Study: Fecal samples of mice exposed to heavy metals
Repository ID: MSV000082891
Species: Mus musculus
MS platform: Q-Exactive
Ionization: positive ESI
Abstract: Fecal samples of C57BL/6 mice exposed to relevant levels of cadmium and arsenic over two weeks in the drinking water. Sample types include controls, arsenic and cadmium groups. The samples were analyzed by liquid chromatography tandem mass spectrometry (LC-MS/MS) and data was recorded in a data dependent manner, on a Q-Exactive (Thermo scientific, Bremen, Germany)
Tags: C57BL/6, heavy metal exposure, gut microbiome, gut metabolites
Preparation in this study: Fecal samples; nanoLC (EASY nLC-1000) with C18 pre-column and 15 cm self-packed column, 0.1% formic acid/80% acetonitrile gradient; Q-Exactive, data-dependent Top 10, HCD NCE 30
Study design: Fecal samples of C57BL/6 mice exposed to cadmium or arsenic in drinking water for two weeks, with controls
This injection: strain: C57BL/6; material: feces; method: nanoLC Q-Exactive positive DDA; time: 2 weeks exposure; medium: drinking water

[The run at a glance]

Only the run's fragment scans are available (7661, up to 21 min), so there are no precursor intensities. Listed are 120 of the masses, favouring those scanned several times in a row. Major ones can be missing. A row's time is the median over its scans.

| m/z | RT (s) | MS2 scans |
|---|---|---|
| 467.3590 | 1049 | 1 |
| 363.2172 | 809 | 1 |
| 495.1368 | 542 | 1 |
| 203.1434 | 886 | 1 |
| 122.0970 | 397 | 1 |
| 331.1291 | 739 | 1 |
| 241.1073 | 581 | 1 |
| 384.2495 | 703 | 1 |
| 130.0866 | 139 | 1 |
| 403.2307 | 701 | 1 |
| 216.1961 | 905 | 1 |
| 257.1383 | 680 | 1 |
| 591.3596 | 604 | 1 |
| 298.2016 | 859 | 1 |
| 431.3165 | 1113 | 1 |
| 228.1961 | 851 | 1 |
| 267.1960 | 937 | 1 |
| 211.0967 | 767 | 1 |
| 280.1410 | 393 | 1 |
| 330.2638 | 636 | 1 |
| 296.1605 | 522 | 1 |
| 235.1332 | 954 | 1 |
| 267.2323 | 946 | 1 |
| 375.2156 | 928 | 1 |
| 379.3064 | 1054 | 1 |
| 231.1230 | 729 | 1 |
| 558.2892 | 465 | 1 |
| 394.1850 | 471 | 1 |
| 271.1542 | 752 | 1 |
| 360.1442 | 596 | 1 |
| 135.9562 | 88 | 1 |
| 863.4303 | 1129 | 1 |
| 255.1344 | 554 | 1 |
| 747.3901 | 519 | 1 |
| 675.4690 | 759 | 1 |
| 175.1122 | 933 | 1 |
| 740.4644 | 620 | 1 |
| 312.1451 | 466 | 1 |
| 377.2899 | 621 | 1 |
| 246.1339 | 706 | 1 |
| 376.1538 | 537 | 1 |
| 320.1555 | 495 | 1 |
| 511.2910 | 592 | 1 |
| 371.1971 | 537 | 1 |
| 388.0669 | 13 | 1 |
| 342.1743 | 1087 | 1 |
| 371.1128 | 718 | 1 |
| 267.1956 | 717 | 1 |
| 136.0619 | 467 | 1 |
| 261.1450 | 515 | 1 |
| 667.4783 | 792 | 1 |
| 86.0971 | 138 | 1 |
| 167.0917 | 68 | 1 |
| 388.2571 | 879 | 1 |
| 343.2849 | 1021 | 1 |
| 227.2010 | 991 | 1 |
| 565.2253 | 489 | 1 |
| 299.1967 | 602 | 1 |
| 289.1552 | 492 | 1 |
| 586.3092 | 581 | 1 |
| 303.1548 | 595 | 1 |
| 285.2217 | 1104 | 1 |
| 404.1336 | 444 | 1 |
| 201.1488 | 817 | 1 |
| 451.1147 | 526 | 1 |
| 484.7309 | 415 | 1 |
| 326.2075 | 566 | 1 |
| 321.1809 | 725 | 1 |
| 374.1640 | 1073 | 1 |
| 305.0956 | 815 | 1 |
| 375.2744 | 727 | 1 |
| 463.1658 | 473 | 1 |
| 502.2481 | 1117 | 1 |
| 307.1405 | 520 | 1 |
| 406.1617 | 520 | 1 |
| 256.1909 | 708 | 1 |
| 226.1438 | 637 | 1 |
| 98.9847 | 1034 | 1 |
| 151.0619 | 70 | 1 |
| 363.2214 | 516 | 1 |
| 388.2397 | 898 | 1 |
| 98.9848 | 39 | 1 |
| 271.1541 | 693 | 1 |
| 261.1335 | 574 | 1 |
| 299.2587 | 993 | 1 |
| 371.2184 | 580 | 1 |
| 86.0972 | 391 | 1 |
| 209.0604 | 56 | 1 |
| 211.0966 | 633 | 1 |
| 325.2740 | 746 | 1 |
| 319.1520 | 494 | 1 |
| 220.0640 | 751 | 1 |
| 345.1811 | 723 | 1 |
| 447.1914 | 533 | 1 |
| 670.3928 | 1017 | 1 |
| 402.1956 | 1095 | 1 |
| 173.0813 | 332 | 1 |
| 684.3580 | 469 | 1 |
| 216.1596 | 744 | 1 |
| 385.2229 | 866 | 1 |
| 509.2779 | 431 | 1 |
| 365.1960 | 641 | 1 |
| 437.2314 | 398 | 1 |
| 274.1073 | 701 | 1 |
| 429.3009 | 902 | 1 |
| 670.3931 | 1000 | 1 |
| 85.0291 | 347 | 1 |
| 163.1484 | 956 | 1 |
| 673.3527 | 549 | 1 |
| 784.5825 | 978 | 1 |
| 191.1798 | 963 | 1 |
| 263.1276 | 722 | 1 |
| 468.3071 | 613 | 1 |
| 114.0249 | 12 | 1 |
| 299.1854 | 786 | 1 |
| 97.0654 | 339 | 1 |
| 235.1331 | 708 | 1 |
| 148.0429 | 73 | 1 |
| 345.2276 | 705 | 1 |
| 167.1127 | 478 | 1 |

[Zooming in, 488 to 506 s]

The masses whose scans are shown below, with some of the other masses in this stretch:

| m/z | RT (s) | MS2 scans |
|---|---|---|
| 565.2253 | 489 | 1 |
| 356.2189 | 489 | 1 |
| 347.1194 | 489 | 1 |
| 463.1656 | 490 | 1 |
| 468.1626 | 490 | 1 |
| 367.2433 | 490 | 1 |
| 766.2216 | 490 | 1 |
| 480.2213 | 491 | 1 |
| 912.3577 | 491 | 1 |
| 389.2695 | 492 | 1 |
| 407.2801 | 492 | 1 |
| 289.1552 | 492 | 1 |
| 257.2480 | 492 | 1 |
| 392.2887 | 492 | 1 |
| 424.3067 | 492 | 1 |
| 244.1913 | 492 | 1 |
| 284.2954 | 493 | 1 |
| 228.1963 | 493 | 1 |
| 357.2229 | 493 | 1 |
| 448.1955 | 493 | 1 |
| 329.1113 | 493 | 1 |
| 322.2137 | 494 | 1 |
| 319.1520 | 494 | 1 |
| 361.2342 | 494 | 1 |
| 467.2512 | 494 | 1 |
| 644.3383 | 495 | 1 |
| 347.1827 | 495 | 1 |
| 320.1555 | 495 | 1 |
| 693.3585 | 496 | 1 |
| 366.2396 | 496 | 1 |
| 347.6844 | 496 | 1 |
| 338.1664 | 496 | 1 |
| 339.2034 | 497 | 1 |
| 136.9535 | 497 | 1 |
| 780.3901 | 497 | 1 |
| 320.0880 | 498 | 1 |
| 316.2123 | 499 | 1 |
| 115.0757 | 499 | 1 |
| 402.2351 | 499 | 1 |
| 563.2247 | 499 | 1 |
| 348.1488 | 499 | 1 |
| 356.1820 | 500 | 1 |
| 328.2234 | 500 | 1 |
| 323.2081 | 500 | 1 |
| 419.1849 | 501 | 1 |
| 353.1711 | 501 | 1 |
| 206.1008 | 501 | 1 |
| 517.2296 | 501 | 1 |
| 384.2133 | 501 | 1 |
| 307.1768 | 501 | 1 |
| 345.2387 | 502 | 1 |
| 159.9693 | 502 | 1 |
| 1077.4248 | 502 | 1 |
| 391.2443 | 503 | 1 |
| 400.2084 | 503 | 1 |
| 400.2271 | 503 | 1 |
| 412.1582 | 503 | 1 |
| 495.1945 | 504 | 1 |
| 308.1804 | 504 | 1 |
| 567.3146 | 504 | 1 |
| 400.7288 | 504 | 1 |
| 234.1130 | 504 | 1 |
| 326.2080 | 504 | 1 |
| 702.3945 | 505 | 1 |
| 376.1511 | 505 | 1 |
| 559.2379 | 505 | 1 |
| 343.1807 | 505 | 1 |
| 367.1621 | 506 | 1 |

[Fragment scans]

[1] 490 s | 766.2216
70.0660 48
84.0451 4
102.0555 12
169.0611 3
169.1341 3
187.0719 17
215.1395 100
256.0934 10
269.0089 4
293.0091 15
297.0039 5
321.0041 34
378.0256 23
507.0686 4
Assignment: Low-mass fragments fit 102.0555 C4H8NO2+, 70.0660 C4H8N+. Often a marker: 70.0660 (proline immonium); isomers are possible.

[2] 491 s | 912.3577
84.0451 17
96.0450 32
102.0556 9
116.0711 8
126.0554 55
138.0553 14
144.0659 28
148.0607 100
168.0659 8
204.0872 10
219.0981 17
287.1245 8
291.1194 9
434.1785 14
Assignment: Low-mass fragments fit 144.0659 C6H10NO3+, 116.0711 C5H10NO2+, 102.0556 C4H8NO2+, 96.0450 C5H6NO+, 84.0451 C4H6NO+. Often a marker: 84.0451 (glutamate or glutamine fragment); isomers are possible.

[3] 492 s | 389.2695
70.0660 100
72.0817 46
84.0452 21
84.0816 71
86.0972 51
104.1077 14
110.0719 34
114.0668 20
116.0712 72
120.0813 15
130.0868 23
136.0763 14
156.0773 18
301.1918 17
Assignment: Low-mass fragments fit 156.0773 C6H10N3O2+, 136.0763 C8H10NO+, 130.0868 C6H12NO2+, 120.0813 C8H10N+, 116.0712 C5H10NO2+, 104.1077 C5H14NO+, 86.0972 C5H12N+, 84.0816 C5H10N+, 84.0452 C4H6NO+, 72.0817 C4H10N+, 70.0660 C4H8N+. Often a marker: 84.0816 (lysine or pipecolate immonium), 84.0452 (glutamate or glutamine fragment), 70.0660 (proline immonium); isomers are possible.

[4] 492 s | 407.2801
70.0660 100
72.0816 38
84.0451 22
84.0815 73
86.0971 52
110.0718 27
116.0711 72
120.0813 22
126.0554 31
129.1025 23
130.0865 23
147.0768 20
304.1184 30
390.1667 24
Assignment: Low-mass fragments fit 147.0768 C5H11N2O3+, 120.0813 C8H10N+, 116.0711 C5H10NO2+, 110.0718 C5H8N3+, 86.0971 C5H12N+, 84.0815 C5H10N+, 84.0451 C4H6NO+, 72.0816 C4H10N+, 70.0660 C4H8N+. Often a marker: 120.0813 (phenylalanine immonium), 110.0718 (histidine immonium), 84.0815 (lysine or pipecolate immonium); isomers are possible.

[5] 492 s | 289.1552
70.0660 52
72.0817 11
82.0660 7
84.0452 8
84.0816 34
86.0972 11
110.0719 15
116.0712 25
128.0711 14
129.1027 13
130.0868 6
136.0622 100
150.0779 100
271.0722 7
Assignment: Tentative composition C16H21N2O3+. The call may need more than this one scan.

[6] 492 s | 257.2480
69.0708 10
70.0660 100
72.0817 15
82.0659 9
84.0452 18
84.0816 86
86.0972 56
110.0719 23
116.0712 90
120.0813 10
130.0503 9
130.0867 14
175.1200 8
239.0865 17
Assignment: Low-mass fragments fit 69.0708 C5H9+.

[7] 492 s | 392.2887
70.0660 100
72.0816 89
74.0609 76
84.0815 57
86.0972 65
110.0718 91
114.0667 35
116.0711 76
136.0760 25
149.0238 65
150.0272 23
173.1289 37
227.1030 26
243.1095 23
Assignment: Low-mass fragments fit 116.0711 C5H10NO2+, 114.0667 C4H8N3O+, 110.0718 C5H8N3+, 86.0972 C5H12N+, 84.0815 C5H10N+, 74.0609 C3H8NO+, 72.0816 C4H10N+, 70.0660 C4H8N+. Often a marker: 110.0718 (histidine immonium), 86.0972 (leucine or isoleucine immonium), 84.0815 (lysine or pipecolate immonium); isomers are possible.

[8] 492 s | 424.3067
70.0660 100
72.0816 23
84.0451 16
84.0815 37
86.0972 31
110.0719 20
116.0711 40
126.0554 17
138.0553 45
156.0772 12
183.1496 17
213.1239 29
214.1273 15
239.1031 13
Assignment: Tentative composition C24H42NO5+. Estimated probability 0.83.
Peaks:
70.0660 C4H8N+
72.0816 C4H10N+
84.0451 C4H6NO+
84.0815 C5H10N+
86.0972 C5H12N+
116.0711 C5H10NO2+
126.0554 C6H8NO2+
138.0553 C7H8NO2+

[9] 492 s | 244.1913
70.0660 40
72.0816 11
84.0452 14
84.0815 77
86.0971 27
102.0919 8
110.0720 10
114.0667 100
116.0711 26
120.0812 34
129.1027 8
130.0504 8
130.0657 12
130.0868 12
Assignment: C13H26NO3+; most likely C13H25NO3 as [M+H]+. No structure assigned. Estimated probability 0.77. Likely class: Carboxylic acids and derivatives.
Peaks:
70.0660 C4H8N+ loss of C9H18O3
72.0816 C4H10N+ loss of C9H16O3
84.0452 C4H6NO+ loss of C9H20O2
84.0815 C5H10N+ loss of C8H16O3
86.0971 C5H12N+ loss of C8H14O3
102.0919 C5H12NO+ loss of C8H14O2
120.0812 C8H10N+
130.0504 C5H8NO3+ loss of C8H18
130.0868 C6H12NO2+ loss of C7H14O

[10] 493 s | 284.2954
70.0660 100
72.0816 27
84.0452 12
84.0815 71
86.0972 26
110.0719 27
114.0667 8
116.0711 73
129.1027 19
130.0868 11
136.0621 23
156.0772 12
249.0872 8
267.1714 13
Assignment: C18H38NO+; most likely C18H37NO as [M+H]+. No structure assigned. Estimated probability 0.72.
Peaks:
70.0660 C4H8N+
72.0816 C4H10N+
84.0815 C5H10N+
86.0972 C5H12N+ loss of C13H26O

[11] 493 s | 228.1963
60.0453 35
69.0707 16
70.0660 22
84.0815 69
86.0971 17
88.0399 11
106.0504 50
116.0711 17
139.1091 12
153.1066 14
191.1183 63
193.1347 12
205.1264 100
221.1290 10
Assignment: C13H26NO2+; most likely C13H25NO2 as [M+H]+. No structure assigned. Some main peaks are unassigned, so the spectrum may be mixed.

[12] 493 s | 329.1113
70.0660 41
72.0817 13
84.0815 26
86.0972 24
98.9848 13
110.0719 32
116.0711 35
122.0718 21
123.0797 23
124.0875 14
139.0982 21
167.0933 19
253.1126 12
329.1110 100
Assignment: Low-mass fragments fit 139.0982 C6H11N4+, 124.0875 C6H10N3+, 122.0718 C6H8N3+, 116.0711 C5H10NO2+, 86.0972 C5H12N+, 84.0815 C5H10N+, 72.0817 C4H10N+, 70.0660 C4H8N+. Often a marker: 86.0972 (leucine or isoleucine immonium), 84.0815 (lysine or pipecolate immonium), 70.0660 (proline immonium); isomers are possible.

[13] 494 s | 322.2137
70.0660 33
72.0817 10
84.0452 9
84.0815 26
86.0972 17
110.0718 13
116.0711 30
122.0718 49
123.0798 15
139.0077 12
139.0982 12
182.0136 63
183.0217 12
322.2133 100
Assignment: Low-mass fragments fit 122.0718 C6H8N3+, 116.0711 C5H10NO2+, 110.0718 C5H8N3+, 86.0972 C5H12N+, 84.0815 C5H10N+, 84.0452 C4H6NO+, 72.0817 C4H10N+, 70.0660 C4H8N+. Often a marker: 110.0718 (histidine immonium), 86.0972 (leucine or isoleucine immonium), 84.0815 (lysine or pipecolate immonium); isomers are possible.

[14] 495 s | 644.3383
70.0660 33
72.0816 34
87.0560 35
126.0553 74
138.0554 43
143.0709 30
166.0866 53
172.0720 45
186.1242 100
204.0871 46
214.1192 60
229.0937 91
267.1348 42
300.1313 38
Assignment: C26H46N9O10+; most likely C26H45N9O10 as [M+H]+. No structure assigned. This scan alone may not settle the call. Estimated probability 0.78.
Peaks:
70.0660 C4H8N+
72.0816 C4H10N+
87.0560 C3H7N2O+
126.0553 C6H8NO2+
138.0554 C7H8NO2+
143.0709 C7H11O3+
166.0866 C9H12NO2+
172.0720 C6H10N3O3+
186.1242 C8H16N3O2+
204.0871 C8H14NO5+
214.1192 C9H16N3O3+
267.1348 C13H19N2O4+

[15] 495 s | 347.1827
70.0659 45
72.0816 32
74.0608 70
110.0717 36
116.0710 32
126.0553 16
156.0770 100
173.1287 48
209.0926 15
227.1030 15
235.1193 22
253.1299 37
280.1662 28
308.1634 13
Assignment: Low-mass fragments fit 156.0770 C6H10N3O2+, 116.0710 C5H10NO2+, 110.0717 C5H8N3+, 74.0608 C3H8NO+, 72.0816 C4H10N+, 70.0659 C4H8N+. Often a marker: 110.0717 (histidine immonium), 70.0659 (proline immonium); isomers are possible. Candidate ion formulas, none certain: C16H23N6O3+, score 0.15.

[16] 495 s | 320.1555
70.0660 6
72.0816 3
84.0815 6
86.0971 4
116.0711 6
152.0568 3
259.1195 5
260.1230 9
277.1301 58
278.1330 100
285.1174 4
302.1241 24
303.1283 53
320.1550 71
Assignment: Tentative composition C14H19N6O3+. What was isolated is the M+1 isotope of that ion.

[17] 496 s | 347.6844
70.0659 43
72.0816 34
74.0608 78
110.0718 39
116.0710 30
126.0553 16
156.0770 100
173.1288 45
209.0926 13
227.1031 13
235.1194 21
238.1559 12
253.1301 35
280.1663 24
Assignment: Low-mass fragments fit 116.0710 C5H10NO2+, 110.0718 C5H8N3+, 74.0608 C3H8NO+, 72.0816 C4H10N+, 70.0659 C4H8N+. Often a marker: 110.0718 (histidine immonium), 70.0659 (proline immonium); isomers are possible.

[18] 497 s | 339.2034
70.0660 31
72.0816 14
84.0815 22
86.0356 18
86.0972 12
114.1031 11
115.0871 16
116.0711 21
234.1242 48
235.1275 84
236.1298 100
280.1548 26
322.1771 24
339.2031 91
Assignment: C16H27N4O4+; most likely C16H26N4O4 as [M+H]+. No structure assigned. Estimated probability 0.78.
Peaks:
70.0660 C4H8N+
72.0816 C4H10N+
84.0815 C5H10N+
86.0972 C5H12N+
114.1031 C5H12N3+
115.0871 C5H11N2O+
116.0711 C5H10NO2+
234.1242 C12H16N3O2+ loss of C4H11NO2
236.1298 C13H18NO3+ loss of C3H9N3O
280.1548 C15H22NO4+ loss of CH5N3
322.1771 C16H24N3O4+ loss of NH3
339.2031 precursor

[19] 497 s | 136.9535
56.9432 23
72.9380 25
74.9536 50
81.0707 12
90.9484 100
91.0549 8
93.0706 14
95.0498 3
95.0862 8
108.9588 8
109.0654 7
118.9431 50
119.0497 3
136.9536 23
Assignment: Likely inorganic or metal-containing ion. Estimated probability 0.80.

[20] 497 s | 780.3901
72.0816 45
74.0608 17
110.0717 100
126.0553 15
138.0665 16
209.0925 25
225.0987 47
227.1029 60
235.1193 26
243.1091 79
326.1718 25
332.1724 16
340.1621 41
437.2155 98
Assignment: Tentative composition C34H54N9O12+. Estimated probability 0.59.
Peaks:
72.0816 C4H10N+
74.0608 C3H8NO+
110.0717 C5H8N3+
126.0553 C6H8NO2+
138.0665 C6H8N3O+
209.0925 C10H13N2O3+
227.1029 C10H15N2O4+
326.1718 C15H24N3O5+
Structure candidates for C34H53N9O12 [M+H]+, most likely first:
CC(=O)NC(C(=O)NC(C(=O)NC(C(=O)N1CCCC1C(=O)N1CCCC1C(=O)NC(Cc1cnc[nH]1)C(=O)NC(CO)C(=O)O)C(C)C)C(C)O)C(C)O (in silico), p=0.14
not listed, p=0.86

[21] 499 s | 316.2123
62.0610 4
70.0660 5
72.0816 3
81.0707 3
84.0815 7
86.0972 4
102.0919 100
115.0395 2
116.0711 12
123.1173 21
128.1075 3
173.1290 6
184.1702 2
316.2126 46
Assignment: C16H30NO5+; most likely C16H29NO5 as [M+H]+. No structure assigned. Estimated probability 0.88. Likely class: Fatty Acyls.
Peaks:
62.0610 C2H8NO+
70.0660 C4H8N+
84.0815 C5H10N+
102.0919 C5H12NO+
116.0711 C5H10NO2+
123.1173 C9H15+ loss of C7H15NO5
316.2126 precursor
Structure candidates for C16H29NO5 [M+H]+, most likely first:
COC(=O)CCC(=O)OCCN1C(C)(C)CC(O)CC1(C)C, p=0.11
CC1(C)CC(OC(=O)CCCC(=O)O)CC(C)(C)N1CCO (in silico), p=0.03
COC(=O)CCC(=O)OC1CC(C)(C)N(CCO)C(C)(C)C1 (in silico), p=0.03
not listed, p=0.83

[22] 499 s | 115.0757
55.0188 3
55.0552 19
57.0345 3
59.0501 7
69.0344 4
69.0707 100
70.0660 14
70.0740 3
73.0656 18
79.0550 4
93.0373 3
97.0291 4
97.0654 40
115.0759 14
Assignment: Precursor loses H2O to 97.0654, C2H2O to 73.0656, CH2O2 to 69.0707, C2H4O2 to 55.0552. Low-mass fragments fit 97.0654 C6H9O+, 73.0656 C4H9O+, 70.0660 C4H8N+, 69.0707 C5H9+, 59.0501 C3H7O+, 55.0552 C4H7+.

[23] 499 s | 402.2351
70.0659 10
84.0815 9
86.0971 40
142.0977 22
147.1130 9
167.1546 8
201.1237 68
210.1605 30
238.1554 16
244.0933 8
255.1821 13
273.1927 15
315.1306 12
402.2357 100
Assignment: C17H32N5O6+; most likely C17H31N5O6 as [M+H]+. No structure assigned. This scan alone may not settle the call. Estimated probability 0.87.
Peaks:
70.0659 C4H8N+
84.0815 C5H10N+
86.0971 C5H12N+
142.0977 C6H12N3O+
147.1130 C6H15N2O2+
167.1546 C10H19N2+
201.1237 C9H17N2O3+
210.1605 C11H20N3O+ loss of C6H12N2O5
238.1554 C12H20N3O2+ loss of C5H12N2O4
244.0933 C9H14N3O5+ loss of C8H18N2O
255.1821 C12H23N4O2+ loss of C5H9NO4
273.1927 C12H25N4O3+ loss of C5H7NO3
315.1306 C12H19N4O6+ loss of C5H13N
402.2357 precursor

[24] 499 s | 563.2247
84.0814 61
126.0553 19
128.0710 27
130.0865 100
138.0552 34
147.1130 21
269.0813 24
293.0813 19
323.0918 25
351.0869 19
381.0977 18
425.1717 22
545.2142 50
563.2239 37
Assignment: Tentative composition C27H35N2O11+. This scan alone may not settle the call. Estimated probability 0.71.
Peaks:
84.0814 C5H10N+
126.0553 C6H8NO2+
128.0710 C6H10NO2+
130.0865 C6H12NO2+
138.0552 C7H8NO2+
147.1130 C6H15N2O2+
269.0813 C16H13O4+
293.0813 C18H13O4+
323.0918 C19H15O5+
425.1717 C23H25N2O6+ loss of C4H10O5
545.2142 C27H33N2O10+ loss of H2O
563.2239 precursor

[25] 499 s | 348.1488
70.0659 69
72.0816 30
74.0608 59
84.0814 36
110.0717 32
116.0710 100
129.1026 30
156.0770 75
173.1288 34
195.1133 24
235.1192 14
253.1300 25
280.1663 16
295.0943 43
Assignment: Low-mass fragments fit 156.0770 C6H10N3O2+, 116.0710 C5H10NO2+, 110.0717 C5H8N3+, 84.0814 C5H10N+, 74.0608 C3H8NO+, 72.0816 C4H10N+, 70.0659 C4H8N+. Often a marker: 110.0717 (histidine immonium), 84.0814 (lysine or pipecolate immonium), 70.0659 (proline immonium); isomers are possible.

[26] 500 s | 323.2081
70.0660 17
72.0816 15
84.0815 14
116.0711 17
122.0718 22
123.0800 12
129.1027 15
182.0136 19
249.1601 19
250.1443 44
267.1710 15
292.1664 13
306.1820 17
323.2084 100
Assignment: Precursor loses NH3 to 306.1820, CH5N to 292.1664. Low-mass fragments fit 122.0718 C6H8N3+, 116.0711 C5H10NO2+, 84.0815 C5H10N+, 72.0816 C4H10N+, 70.0660 C4H8N+. Often a marker: 84.0815 (lysine or pipecolate immonium), 70.0660 (proline immonium); isomers are possible.

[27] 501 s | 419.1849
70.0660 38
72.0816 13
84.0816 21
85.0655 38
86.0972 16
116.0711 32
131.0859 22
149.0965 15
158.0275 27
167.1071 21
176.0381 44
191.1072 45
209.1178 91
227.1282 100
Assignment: Candidate ion formulas, none certain: C18H31N2O7S+, score 0.72. If right, neutral C18H30N2O7S, [M+H]+. Assuming C18H31N2O7S+: fragment formulas: 227.1282 C12H19O4+, 209.1178 C12H17O3+, 191.1072 C12H15O2+, 176.0381 C6H10NO3S+, 167.1071 C10H15O2+, 158.0275 C6H8NO2S+, 149.0965 C10H13O+, 131.0859 C10H11+, 116.0711 C5H10NO2+, 86.0972 C5H12N+, 85.0655 C5H9O+, 84.0816 C5H10N+, 72.0816 C4H10N+, 70.0660 C4H8N+.

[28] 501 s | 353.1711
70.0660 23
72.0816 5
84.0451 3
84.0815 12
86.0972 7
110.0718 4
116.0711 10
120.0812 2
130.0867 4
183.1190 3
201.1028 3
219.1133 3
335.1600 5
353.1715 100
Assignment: Candidate ion formulas, none certain: C17H25N2O6+, score 0.87. If right, neutral C17H24N2O6, [M+H]+. Assuming C17H25N2O6+: fragment formulas: 335.1600 C17H23N2O5+, 219.1133 C12H15N2O2+, 201.1028 C12H13N2O+, 130.0867 C6H12NO2+, 120.0812 C8H10N+, 116.0711 C5H10NO2+, 86.0972 C5H12N+, 84.0815 C5H10N+, 84.0451 C4H6NO+, 72.0816 C4H10N+, 70.0660 C4H8N+.

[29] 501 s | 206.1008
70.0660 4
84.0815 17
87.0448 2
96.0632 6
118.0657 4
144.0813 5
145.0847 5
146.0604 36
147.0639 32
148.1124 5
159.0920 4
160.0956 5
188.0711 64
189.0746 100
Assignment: Composition C11H13N2O2+; not identified further. What was isolated is the M+1 isotope of that ion.

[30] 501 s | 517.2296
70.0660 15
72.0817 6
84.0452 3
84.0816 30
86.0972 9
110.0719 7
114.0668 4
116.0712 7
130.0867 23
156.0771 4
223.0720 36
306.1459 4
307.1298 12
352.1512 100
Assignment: Low-mass fragments fit 116.0712 C5H10NO2+, 86.0972 C5H12N+, 84.0816 C5H10N+, 72.0817 C4H10N+, 70.0660 C4H8N+. Often a marker: 84.0816 (lysine or pipecolate immonium), 70.0660 (proline immonium); isomers are possible.

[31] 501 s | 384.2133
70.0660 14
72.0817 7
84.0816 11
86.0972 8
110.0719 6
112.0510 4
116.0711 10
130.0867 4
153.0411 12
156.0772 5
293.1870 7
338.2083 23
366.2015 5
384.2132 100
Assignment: C18H30N3O6+; most likely C18H29N3O6 as [M+H]+. No structure assigned. Estimated probability 0.89.
Peaks:
70.0660 C4H8N+
72.0817 C4H10N+
84.0816 C5H10N+
86.0972 C5H12N+
110.0719 C5H8N3+
112.0510 C4H6N3O+
116.0711 C5H10NO2+
130.0867 C6H12NO2+
156.0772 C6H10N3O2+
293.1870 C16H25N2O3+ loss of C2H5NO3
338.2083 C17H28N3O4+ loss of CH2O2
384.2132 precursor
Structure candidates for C18H29N3O6 [M+H]+, most likely first:
CCCNC(=O)C1OC1C(=O)NC(C(=O)N1CCCC1C(=O)O)C(C)CC, p=0.15
not listed, p=0.85

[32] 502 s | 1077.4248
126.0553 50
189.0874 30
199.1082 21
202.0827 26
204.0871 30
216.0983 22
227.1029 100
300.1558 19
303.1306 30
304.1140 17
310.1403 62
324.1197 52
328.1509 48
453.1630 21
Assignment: No confident match or formula.

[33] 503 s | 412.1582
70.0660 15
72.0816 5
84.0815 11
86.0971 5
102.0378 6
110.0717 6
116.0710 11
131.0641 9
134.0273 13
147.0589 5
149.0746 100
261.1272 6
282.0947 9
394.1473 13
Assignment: Precursor loses H2O to 394.1473. Low-mass fragments fit 116.0710 C5H10NO2+, 110.0717 C5H8N3+, 86.0971 C5H12N+, 84.0815 C5H10N+, 70.0660 C4H8N+.

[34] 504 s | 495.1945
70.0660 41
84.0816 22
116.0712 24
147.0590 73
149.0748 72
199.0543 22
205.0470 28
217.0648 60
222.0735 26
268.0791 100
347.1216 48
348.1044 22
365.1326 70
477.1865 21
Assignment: C19H35N4O7S2+; most likely C19H34N4O7S2 as [M+H]+. No structure assigned. Estimated probability 0.80.
Peaks:
70.0660 C4H8N+
84.0816 C5H10N+
116.0712 C5H10NO2+
147.0590 C5H11N2OS+
149.0748 C5H13N2OS+
365.1326 C13H25N4O4S2+ loss of C6H10O3
477.1865 C19H33N4O6S2+ loss of H2O
Structure candidates for C19H34N4O7S2 [M+H]+, most likely first:
CC(C)(CO)C(O)C(=O)NCCC(=O)NCCSSCC(N)C(=O)N1CCCC1C(=O)O (in silico), p=0.13
not listed, p=0.87

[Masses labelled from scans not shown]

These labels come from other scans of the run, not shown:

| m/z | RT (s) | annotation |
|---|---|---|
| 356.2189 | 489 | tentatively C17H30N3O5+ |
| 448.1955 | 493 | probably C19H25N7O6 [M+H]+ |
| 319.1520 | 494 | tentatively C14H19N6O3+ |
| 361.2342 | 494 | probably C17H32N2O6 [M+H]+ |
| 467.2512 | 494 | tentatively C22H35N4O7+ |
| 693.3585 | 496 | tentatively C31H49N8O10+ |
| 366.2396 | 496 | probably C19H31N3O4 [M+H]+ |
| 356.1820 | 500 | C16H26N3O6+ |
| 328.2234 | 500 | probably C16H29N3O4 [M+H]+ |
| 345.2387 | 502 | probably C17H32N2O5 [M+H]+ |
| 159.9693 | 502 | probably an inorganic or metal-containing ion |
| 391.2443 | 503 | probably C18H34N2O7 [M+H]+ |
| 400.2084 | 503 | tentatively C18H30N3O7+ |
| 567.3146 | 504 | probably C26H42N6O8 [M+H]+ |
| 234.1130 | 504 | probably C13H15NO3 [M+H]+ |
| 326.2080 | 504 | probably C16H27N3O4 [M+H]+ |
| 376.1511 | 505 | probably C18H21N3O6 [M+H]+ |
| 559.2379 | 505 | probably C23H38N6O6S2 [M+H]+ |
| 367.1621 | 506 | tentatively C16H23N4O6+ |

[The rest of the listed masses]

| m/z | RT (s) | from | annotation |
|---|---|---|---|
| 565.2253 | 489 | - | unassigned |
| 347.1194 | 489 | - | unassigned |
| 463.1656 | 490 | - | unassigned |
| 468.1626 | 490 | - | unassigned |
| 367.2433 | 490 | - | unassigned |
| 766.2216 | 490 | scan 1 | unassigned |
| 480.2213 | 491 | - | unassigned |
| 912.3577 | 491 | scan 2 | unassigned |
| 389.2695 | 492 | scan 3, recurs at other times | unassigned (perhaps background, or a peak's tail) |
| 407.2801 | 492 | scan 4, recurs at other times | unassigned (perhaps background, or a peak's tail) |
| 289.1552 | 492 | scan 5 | tentatively C16H21N2O3+ |
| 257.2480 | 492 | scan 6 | unassigned |
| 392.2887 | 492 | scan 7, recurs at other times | unassigned (perhaps background, or a peak's tail) |
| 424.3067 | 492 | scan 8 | tentatively C24H42NO5+ |
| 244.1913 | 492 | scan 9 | probably C13H25NO3 [M+H]+ |
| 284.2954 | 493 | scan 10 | probably C18H37NO [M+H]+ |
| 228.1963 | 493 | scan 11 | probably C13H25NO2 [M+H]+ (the spectrum may be mixed) |
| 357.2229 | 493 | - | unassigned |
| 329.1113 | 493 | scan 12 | unassigned |
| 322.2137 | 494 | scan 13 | unassigned |
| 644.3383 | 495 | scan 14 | probably C26H45N9O10 [M+H]+ |
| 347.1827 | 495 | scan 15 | unassigned |
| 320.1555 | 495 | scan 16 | perhaps an isotope peak of C14H19N6O3+ |
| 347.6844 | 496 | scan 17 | unassigned |
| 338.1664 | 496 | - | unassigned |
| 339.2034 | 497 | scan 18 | probably C16H26N4O4 [M+H]+ |
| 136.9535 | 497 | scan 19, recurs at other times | probably an inorganic or metal-containing ion (perhaps background, or a peak's tail) |
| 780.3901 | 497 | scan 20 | tentatively C34H54N9O12+ |
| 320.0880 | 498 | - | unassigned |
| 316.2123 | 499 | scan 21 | probably C16H29NO5 [M+H]+ |
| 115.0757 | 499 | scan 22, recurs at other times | unassigned (perhaps background, or a peak's tail) |
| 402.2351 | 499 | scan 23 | probably C17H31N5O6 [M+H]+ |
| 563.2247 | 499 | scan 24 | tentatively C27H35N2O11+ |
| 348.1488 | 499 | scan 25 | unassigned |
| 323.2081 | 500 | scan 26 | unassigned |
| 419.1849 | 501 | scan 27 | unassigned |
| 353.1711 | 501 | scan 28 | unassigned |
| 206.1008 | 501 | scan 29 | perhaps an isotope peak of C11H13N2O2+ |
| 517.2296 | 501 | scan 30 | unassigned |
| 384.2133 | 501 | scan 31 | probably C18H29N3O6 [M+H]+ |
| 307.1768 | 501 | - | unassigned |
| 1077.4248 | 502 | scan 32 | unassigned |
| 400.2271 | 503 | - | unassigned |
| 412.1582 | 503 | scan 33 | unassigned |
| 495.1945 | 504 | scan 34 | probably C19H34N4O7S2 [M+H]+ |
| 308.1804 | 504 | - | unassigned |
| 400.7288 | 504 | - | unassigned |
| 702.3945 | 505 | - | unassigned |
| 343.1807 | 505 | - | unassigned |